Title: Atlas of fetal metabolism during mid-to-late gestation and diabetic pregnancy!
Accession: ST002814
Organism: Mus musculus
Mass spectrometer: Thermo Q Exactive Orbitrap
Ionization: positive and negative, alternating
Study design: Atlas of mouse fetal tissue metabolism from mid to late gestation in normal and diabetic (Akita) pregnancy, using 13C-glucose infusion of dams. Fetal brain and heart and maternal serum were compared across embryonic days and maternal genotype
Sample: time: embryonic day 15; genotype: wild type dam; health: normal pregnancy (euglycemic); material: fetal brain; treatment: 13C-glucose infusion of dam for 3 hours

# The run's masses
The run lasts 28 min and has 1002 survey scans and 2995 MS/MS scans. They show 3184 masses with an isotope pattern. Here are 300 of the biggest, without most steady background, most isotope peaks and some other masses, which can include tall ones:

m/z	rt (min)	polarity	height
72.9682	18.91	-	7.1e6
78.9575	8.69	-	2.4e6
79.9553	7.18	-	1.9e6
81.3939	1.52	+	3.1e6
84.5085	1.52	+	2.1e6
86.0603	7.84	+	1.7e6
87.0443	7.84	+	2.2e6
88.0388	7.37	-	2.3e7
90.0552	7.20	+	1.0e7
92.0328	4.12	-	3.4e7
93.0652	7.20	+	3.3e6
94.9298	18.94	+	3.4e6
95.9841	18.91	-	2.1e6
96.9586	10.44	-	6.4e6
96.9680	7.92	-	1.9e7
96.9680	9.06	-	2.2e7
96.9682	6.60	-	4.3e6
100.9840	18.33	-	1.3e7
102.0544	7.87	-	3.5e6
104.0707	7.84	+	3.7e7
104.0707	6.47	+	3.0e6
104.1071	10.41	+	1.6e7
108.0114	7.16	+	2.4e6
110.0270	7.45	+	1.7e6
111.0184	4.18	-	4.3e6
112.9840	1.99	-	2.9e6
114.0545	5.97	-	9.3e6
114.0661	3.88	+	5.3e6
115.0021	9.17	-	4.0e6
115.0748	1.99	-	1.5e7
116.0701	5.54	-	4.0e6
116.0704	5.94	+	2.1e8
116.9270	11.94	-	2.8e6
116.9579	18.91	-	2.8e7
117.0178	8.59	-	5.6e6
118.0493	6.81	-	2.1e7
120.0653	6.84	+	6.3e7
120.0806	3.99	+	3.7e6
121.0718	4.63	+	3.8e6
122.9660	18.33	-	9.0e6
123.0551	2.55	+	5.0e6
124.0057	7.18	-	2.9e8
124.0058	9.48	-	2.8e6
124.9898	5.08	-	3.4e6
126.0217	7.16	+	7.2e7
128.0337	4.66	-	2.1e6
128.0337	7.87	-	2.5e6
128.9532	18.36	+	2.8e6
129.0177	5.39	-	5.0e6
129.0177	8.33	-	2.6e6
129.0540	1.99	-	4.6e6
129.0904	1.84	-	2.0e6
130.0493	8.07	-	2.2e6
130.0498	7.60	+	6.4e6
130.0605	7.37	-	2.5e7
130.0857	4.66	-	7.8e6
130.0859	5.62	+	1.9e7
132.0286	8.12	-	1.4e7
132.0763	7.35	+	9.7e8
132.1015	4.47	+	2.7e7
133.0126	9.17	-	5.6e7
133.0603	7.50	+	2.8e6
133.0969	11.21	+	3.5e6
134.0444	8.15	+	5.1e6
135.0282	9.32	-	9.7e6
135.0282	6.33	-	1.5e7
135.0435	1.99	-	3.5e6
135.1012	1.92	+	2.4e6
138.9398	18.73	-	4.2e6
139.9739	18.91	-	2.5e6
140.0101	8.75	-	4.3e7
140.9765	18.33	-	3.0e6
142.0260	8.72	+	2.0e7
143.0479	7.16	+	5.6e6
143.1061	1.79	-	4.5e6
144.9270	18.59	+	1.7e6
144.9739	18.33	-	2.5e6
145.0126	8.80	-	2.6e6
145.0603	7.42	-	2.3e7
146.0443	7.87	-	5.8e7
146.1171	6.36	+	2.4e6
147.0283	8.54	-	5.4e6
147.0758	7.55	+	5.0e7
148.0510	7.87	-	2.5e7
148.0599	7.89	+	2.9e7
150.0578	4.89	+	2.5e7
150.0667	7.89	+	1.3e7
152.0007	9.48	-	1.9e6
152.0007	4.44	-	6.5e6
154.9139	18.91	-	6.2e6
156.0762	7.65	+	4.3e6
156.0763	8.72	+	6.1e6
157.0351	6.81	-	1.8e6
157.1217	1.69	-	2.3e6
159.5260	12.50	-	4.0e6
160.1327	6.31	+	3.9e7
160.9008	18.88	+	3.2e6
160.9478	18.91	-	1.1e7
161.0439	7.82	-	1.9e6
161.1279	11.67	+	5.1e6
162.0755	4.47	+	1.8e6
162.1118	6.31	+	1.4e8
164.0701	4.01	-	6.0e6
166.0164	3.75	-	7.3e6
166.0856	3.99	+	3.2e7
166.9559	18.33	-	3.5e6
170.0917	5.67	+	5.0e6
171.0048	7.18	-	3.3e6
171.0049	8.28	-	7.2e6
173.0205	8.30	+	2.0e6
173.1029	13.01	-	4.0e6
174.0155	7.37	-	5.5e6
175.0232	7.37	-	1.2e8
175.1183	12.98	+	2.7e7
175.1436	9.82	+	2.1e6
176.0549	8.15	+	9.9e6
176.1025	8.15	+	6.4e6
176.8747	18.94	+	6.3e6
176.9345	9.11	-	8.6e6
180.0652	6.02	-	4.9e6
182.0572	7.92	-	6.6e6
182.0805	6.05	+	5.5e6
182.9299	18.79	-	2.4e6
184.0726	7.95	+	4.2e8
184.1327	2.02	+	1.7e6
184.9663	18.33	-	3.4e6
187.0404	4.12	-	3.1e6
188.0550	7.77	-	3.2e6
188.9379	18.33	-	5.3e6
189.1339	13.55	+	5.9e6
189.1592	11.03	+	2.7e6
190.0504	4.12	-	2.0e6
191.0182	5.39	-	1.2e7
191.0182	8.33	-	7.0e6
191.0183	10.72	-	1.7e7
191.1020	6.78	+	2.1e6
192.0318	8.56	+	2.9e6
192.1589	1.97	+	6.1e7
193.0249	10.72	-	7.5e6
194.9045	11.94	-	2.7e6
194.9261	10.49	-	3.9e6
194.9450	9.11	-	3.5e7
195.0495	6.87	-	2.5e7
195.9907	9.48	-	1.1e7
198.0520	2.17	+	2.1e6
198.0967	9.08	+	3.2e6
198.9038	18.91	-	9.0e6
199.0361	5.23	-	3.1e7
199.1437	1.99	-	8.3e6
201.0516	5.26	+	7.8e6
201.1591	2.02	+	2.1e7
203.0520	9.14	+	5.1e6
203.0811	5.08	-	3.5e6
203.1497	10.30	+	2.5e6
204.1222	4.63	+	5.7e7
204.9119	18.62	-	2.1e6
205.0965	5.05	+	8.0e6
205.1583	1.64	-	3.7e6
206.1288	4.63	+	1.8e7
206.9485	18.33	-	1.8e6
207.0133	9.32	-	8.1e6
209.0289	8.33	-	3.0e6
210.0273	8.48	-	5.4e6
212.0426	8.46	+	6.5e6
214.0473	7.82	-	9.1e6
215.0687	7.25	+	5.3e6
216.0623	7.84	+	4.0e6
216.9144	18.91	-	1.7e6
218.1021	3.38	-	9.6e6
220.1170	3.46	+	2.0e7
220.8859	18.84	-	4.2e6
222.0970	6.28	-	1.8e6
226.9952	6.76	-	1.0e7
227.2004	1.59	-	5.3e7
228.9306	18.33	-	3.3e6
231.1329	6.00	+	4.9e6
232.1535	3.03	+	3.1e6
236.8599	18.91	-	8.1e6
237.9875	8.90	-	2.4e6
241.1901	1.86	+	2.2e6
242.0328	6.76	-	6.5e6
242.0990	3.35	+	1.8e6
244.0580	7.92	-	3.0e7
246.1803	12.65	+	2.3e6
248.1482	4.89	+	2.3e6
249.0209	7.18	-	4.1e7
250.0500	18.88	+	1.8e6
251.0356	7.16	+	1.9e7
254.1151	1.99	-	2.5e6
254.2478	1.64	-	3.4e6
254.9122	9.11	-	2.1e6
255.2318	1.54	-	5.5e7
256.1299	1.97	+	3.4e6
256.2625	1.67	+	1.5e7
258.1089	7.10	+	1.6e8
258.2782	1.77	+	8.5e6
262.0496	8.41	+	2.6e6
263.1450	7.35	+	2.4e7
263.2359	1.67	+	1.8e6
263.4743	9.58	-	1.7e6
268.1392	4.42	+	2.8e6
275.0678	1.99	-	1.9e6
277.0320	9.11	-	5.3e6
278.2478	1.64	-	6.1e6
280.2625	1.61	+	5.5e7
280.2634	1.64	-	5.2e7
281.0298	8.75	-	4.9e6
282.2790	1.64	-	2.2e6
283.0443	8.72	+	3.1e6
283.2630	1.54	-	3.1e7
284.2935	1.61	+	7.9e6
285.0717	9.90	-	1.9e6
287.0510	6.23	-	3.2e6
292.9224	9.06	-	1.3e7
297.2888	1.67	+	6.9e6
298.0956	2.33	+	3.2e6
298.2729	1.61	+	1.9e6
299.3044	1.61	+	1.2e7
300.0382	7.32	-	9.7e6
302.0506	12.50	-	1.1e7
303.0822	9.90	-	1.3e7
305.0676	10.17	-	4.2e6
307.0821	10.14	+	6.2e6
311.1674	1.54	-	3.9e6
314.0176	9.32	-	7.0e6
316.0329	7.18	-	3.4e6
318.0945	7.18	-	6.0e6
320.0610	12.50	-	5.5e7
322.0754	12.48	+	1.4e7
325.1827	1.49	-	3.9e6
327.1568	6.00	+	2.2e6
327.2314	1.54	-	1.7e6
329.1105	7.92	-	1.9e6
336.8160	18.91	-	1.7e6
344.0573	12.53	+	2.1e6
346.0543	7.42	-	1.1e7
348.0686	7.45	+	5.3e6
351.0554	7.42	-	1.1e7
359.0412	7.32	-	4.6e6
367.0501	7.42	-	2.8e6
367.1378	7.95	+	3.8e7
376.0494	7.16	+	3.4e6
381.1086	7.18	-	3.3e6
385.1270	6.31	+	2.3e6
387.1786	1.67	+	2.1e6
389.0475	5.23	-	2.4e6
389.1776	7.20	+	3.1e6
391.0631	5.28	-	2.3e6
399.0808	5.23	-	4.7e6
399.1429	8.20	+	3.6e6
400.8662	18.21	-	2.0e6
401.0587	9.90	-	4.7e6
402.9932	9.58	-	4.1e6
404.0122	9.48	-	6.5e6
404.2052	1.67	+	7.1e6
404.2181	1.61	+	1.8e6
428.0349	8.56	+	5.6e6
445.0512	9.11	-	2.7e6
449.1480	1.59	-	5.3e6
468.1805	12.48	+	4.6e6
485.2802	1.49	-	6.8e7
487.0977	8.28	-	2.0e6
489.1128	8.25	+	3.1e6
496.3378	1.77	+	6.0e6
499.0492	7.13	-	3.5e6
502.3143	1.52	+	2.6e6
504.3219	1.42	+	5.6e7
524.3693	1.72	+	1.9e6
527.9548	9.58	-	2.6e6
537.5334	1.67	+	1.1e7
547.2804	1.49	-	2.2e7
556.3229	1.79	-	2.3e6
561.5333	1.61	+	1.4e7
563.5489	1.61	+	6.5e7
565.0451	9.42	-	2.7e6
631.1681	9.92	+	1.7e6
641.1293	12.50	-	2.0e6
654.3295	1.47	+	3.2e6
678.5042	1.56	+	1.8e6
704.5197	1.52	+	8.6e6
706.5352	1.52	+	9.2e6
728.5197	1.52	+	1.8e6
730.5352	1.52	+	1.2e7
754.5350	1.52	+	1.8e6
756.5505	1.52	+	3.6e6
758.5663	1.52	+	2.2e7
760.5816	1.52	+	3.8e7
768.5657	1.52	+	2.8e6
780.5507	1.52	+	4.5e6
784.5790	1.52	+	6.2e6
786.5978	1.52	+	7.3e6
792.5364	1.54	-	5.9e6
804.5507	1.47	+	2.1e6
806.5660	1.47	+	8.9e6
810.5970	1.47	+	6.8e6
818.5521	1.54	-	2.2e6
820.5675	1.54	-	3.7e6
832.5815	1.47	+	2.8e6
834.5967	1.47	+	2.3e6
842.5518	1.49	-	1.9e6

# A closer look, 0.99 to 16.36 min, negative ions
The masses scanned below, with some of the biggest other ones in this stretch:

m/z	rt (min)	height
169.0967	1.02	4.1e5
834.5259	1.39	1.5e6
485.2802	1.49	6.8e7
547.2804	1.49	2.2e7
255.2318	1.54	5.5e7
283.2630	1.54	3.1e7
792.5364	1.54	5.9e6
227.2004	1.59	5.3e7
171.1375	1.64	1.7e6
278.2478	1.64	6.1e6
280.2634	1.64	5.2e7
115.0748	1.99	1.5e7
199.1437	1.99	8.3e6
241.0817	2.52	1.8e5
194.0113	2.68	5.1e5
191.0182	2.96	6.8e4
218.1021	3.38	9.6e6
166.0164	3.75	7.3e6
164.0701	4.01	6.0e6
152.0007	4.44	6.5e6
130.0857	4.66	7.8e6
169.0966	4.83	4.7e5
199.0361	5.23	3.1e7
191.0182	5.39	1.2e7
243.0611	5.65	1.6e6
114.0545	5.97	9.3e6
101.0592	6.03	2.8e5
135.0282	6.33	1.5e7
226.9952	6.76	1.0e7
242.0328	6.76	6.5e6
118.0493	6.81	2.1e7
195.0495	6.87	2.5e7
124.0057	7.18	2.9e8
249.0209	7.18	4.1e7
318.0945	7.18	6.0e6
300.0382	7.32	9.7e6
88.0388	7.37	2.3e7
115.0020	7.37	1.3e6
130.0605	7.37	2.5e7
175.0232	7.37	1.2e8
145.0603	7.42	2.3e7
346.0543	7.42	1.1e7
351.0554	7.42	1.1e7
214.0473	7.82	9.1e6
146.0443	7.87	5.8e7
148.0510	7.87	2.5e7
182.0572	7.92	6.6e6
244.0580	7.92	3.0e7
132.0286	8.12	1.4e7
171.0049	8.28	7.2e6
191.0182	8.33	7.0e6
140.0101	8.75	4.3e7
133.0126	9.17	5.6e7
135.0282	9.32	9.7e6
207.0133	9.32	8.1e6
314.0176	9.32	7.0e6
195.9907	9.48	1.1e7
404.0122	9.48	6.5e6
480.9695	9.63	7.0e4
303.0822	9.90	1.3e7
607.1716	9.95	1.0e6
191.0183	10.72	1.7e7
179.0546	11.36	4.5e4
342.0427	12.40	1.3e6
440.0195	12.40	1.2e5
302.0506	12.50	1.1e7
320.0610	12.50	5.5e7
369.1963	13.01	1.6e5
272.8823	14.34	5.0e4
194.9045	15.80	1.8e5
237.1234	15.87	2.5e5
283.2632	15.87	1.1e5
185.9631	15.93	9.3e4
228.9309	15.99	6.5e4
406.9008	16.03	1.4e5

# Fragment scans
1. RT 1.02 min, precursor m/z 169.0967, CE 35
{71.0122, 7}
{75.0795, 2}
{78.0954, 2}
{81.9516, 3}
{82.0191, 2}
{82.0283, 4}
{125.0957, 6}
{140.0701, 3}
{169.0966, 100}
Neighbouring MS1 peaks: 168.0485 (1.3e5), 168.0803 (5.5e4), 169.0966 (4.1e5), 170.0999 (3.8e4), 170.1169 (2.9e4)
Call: Best ion formula, uncertain: C8H13N2O2-. This spectrum alone may not be enough to confirm it.

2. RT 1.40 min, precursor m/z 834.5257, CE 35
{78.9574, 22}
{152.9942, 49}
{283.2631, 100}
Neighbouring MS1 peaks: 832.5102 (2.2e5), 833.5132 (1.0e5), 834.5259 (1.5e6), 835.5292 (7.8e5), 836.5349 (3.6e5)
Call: Ion formula C46H77NO10P-; adduct and structure open.
Peaks: m/z 283.2631 C18H35O2-

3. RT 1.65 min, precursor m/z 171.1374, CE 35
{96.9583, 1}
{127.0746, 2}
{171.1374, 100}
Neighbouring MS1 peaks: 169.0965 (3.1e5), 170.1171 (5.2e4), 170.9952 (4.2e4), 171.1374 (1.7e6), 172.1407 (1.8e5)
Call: Ion formula C10H19O2-; adduct and structure open. A better scan would help confirm this.

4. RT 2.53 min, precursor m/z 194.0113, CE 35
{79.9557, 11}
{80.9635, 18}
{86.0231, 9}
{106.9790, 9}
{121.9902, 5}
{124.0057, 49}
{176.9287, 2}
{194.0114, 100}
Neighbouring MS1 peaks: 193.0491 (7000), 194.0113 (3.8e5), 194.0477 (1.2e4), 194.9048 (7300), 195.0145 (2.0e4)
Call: Ion C5H8NO5S-, likely [M-H]- of C5H9NO5S; structure open.

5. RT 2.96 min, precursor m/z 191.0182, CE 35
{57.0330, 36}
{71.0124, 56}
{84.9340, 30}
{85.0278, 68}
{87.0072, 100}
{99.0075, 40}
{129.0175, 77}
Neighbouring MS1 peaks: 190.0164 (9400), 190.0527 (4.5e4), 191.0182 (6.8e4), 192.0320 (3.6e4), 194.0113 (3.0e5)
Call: Ion formula C6H7O7-; adduct and structure open. Some main peaks are unassigned, so the spectrum may be mixed.

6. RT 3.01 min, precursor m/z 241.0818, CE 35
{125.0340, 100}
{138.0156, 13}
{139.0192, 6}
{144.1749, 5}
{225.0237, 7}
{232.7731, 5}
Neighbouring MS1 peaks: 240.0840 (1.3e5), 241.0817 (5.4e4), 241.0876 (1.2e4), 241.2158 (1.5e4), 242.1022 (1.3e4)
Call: Tentatively Thymidine, Cc1cn(C2CC(O)C(CO)O2)c(=O)[nH]c1=O (C10H14N2O5, [M-H]-).

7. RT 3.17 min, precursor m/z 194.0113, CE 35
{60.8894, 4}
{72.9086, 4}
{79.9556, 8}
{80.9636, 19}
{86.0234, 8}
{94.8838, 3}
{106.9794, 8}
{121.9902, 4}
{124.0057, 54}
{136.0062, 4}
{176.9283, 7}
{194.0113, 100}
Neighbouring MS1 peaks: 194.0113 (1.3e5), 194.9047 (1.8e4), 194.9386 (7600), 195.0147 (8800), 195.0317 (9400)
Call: Ion C5H8NO5S-, likely [M-H]- of C5H9NO5S; structure open.

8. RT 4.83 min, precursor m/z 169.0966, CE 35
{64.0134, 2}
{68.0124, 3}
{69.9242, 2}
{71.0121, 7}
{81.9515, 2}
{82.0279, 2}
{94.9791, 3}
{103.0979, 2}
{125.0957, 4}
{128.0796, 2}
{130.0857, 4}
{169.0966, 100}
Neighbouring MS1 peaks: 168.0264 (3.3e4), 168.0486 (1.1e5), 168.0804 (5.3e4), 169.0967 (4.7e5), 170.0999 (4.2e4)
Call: Best ion formula, uncertain: C8H13N2O2-. This spectrum alone may not be enough to confirm it.

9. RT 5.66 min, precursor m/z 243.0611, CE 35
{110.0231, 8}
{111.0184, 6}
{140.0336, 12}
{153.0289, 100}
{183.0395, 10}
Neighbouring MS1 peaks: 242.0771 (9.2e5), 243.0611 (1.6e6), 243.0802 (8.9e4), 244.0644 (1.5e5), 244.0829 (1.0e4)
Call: C9H12N2O6, seen as [M-H]-; assigned to Pseudouridine, O=c1[nH]cc(C2OC(CO)C(O)C2O)c(=O)[nH]1.

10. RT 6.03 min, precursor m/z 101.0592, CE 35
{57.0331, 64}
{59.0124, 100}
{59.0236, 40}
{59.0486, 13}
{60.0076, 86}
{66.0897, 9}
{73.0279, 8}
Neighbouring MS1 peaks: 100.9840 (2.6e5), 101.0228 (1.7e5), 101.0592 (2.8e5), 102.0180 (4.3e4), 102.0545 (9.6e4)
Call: Precursor loses C3H6 to 59.0124. The spectrum may be mixed.

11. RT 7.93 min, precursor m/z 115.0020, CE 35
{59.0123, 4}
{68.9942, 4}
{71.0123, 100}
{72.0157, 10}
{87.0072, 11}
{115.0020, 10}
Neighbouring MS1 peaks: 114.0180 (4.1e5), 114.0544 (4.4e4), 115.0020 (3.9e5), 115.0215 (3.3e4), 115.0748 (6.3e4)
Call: Precursor loses CO to 87.0072, CO2 to 71.0123.

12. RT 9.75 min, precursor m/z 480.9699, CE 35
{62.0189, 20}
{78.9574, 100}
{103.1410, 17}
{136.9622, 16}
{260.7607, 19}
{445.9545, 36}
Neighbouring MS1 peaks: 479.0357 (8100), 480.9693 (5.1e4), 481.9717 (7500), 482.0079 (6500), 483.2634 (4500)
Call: Likely inorganic or metal-containing ion.

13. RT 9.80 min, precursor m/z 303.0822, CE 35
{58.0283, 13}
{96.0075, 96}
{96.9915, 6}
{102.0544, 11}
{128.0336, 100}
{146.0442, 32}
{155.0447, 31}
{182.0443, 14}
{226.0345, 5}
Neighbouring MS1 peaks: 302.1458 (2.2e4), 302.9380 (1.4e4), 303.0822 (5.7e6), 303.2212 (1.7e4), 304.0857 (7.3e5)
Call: Likely spaglumic acid, CC(=O)NC(CC(=O)O)C(=O)NC(CCC(=O)O)C(=O)O or a close isomer (C11H16N2O8, [M-H]-).

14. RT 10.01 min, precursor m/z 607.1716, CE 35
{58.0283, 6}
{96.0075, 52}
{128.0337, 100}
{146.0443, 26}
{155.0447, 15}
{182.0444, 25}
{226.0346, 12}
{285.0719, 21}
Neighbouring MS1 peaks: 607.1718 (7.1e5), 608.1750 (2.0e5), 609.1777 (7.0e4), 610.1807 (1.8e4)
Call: This mass peaks at the same time as that of scan 13, and the two masses fit one molecule, C11H16N2O8, as [M-H]- there and [2M-H]- here. The ion is then C22H31N4O16-.
Peaks: m/z 182.0444 C6H6N4O3-•; m/z 226.0346 C9H8NO6-; m/z 285.0719 C11H13N2O7-

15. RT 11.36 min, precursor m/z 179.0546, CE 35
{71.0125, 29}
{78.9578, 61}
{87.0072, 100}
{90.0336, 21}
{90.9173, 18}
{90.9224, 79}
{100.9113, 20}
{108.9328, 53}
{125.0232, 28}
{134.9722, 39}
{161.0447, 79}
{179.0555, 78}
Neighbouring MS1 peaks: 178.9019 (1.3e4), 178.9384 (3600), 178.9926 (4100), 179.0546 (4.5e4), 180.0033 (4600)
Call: Ion formula C6H11O6-; adduct and structure open. A better scan would help confirm this. Some main peaks are unassigned, so the spectrum may be mixed.

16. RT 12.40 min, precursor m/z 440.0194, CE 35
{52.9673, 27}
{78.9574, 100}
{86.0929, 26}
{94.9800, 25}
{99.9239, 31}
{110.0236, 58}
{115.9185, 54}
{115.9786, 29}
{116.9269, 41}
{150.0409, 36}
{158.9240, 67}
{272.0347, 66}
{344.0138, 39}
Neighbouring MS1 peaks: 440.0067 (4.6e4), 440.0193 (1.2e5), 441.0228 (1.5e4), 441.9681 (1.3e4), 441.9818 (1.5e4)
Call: Likely inorganic or metal-containing ion. A better scan would help confirm this.

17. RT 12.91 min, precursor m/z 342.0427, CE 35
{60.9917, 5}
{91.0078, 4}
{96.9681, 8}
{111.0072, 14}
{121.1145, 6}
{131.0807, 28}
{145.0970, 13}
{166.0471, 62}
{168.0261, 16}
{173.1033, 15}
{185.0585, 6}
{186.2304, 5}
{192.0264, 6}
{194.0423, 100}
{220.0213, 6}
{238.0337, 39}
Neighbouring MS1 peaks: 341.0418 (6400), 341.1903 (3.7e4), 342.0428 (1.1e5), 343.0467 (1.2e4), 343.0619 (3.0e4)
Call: Ion C11H13NNaO10-, likely [M+Na-2H]- of C11H15NO10; structure open. Likely class: Carboxylic acids and derivatives. Another ion of the same compound would help confirm this.
Peaks: m/z 111.0072 C3H4NaO3-; m/z 194.0423 C7H9NNaO4-; m/z 238.0337 C8H9NNaO6-

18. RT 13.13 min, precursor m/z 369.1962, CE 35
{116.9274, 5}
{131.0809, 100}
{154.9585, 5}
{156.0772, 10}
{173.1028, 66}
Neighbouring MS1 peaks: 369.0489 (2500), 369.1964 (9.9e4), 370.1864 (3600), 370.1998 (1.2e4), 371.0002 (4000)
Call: Ion formula C12H26N8NaO4-; adduct and structure open. Another ion of the same compound would help confirm this.
Peaks: m/z 156.0772 C6H10N3O2-

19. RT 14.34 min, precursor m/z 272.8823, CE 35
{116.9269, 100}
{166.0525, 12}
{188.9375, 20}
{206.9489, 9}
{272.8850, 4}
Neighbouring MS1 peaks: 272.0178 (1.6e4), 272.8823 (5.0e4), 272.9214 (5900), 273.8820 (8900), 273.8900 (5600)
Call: Likely inorganic or metal-containing ion.

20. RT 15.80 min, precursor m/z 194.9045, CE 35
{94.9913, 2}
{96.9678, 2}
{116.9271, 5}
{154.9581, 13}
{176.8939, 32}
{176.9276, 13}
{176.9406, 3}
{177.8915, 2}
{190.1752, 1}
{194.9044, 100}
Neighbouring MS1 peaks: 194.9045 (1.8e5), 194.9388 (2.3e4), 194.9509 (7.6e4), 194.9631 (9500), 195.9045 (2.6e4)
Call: Likely inorganic or metal-containing ion.

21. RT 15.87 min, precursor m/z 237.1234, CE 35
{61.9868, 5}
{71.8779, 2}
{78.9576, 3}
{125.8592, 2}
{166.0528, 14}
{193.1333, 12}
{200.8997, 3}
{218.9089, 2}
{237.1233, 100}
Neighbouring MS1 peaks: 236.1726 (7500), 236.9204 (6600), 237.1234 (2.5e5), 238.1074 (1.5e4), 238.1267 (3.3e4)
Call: Best ion formula, uncertain: C12H17N2O3-. A better scan would help confirm this.

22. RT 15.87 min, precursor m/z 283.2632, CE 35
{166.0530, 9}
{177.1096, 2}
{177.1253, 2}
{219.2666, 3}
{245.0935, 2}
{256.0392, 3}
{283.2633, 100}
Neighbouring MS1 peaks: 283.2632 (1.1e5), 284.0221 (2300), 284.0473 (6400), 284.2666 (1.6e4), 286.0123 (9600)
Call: Best ion formula, uncertain: C18H35O2-.

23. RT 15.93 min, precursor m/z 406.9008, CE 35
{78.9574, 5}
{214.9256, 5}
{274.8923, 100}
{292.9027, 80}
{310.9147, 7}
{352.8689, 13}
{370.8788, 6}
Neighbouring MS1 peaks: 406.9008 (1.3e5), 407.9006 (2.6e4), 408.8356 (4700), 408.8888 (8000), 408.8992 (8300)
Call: Likely inorganic or metal-containing ion.

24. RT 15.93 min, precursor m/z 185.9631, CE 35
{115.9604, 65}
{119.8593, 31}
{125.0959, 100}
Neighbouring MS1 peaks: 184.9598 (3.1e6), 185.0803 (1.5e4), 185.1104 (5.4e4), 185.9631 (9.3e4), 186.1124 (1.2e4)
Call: Likely inorganic or metal-containing ion. A better scan would help confirm this.

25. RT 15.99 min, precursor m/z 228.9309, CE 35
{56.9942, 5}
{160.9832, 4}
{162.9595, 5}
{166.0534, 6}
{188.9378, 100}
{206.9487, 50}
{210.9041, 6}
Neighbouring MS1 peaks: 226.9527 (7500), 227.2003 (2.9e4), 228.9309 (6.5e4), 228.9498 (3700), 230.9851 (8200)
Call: Likely inorganic or metal-containing ion.

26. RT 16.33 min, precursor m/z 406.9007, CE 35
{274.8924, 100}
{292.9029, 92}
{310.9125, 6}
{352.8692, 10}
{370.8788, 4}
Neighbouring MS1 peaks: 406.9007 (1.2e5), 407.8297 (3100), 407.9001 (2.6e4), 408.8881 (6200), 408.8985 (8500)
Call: Likely inorganic or metal-containing ion.

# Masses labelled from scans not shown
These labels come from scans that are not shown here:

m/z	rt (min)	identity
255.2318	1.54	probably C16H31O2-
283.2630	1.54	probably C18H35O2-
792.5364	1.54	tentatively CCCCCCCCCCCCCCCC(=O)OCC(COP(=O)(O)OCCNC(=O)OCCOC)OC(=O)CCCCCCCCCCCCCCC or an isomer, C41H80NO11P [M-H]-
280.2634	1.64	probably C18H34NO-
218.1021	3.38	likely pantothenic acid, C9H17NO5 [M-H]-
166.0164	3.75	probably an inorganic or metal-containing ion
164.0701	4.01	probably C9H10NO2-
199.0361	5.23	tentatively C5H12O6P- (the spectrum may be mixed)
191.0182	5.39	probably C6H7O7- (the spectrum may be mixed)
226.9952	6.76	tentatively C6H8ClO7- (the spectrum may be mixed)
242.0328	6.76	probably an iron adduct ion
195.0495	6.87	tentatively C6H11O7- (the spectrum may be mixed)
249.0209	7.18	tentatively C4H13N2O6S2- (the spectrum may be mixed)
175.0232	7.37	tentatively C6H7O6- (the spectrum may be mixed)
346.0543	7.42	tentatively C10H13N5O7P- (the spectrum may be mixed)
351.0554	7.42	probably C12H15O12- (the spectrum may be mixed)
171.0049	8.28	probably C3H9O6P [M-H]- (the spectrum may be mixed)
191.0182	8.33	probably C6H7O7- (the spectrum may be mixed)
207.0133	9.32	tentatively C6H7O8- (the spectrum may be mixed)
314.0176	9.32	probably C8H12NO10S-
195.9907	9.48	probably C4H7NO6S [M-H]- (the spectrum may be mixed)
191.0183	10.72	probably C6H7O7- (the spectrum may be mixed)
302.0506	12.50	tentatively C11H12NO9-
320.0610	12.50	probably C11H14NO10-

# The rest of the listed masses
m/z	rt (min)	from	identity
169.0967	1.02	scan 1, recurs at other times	tentatively C8H13N2O2- (perhaps background, or a peak's tail)
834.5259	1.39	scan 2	C46H77NO10P-
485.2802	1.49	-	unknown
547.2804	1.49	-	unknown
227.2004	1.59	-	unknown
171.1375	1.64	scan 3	probably C10H19O2-
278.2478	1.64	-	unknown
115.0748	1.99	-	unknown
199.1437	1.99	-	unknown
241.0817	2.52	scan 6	tentatively Thymidine, C10H14N2O5 [M-H]-
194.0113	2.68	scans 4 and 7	probably C5H9NO5S [M-H]-
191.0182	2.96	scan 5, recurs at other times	probably C6H7O7- (the spectrum may be mixed) (perhaps background, or a peak's tail)
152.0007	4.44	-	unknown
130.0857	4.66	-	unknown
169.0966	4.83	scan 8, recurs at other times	tentatively C8H13N2O2- (perhaps background, or a peak's tail)
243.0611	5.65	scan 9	likely Pseudouridine, C9H12N2O6 [M-H]-
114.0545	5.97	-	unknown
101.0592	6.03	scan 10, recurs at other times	unknown (perhaps background, or a peak's tail)
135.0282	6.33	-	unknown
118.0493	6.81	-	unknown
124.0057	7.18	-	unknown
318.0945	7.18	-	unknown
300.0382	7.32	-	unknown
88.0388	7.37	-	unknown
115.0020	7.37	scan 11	unknown
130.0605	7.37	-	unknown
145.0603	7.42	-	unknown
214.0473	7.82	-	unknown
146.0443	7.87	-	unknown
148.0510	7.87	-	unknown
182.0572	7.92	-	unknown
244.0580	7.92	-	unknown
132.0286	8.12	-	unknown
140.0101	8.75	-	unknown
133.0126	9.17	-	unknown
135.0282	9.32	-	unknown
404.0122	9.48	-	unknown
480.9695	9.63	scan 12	probably an inorganic or metal-containing ion
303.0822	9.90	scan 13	likely spaglumic acid or an isomer, C11H16N2O8 [M-H]-
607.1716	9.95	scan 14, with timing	probably [2M-H]- of the molecule that gives 303.0822 (likely spaglumic acid or an isomer)
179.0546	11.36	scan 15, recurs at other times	probably C6H11O6- (the spectrum may be mixed) (perhaps background, or a peak's tail)
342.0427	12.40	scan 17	probably C11H15NO10 [M+Na-2H]-
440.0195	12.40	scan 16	probably an inorganic or metal-containing ion
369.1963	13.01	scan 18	probably C12H26N8NaO4-
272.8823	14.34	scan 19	probably an inorganic or metal-containing ion
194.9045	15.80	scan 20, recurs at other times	probably an inorganic or metal-containing ion (perhaps background, or a peak's tail)
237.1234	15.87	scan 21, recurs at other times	tentatively C12H17N2O3- (perhaps background, or a peak's tail)
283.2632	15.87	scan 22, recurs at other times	tentatively C18H35O2- (perhaps background, or a peak's tail)
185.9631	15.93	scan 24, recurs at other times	probably an inorganic or metal-containing ion (perhaps background, or a peak's tail)
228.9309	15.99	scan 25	probably an inorganic or metal-containing ion
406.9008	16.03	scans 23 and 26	probably an inorganic or metal-containing ion

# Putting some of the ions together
- At 9.90 min, 2 masses probably come from one molecule, likely spaglumic acid or an isomer (C11H16N2O8): 303.0822 [M-H]- and 607.1716 [2M-H]-.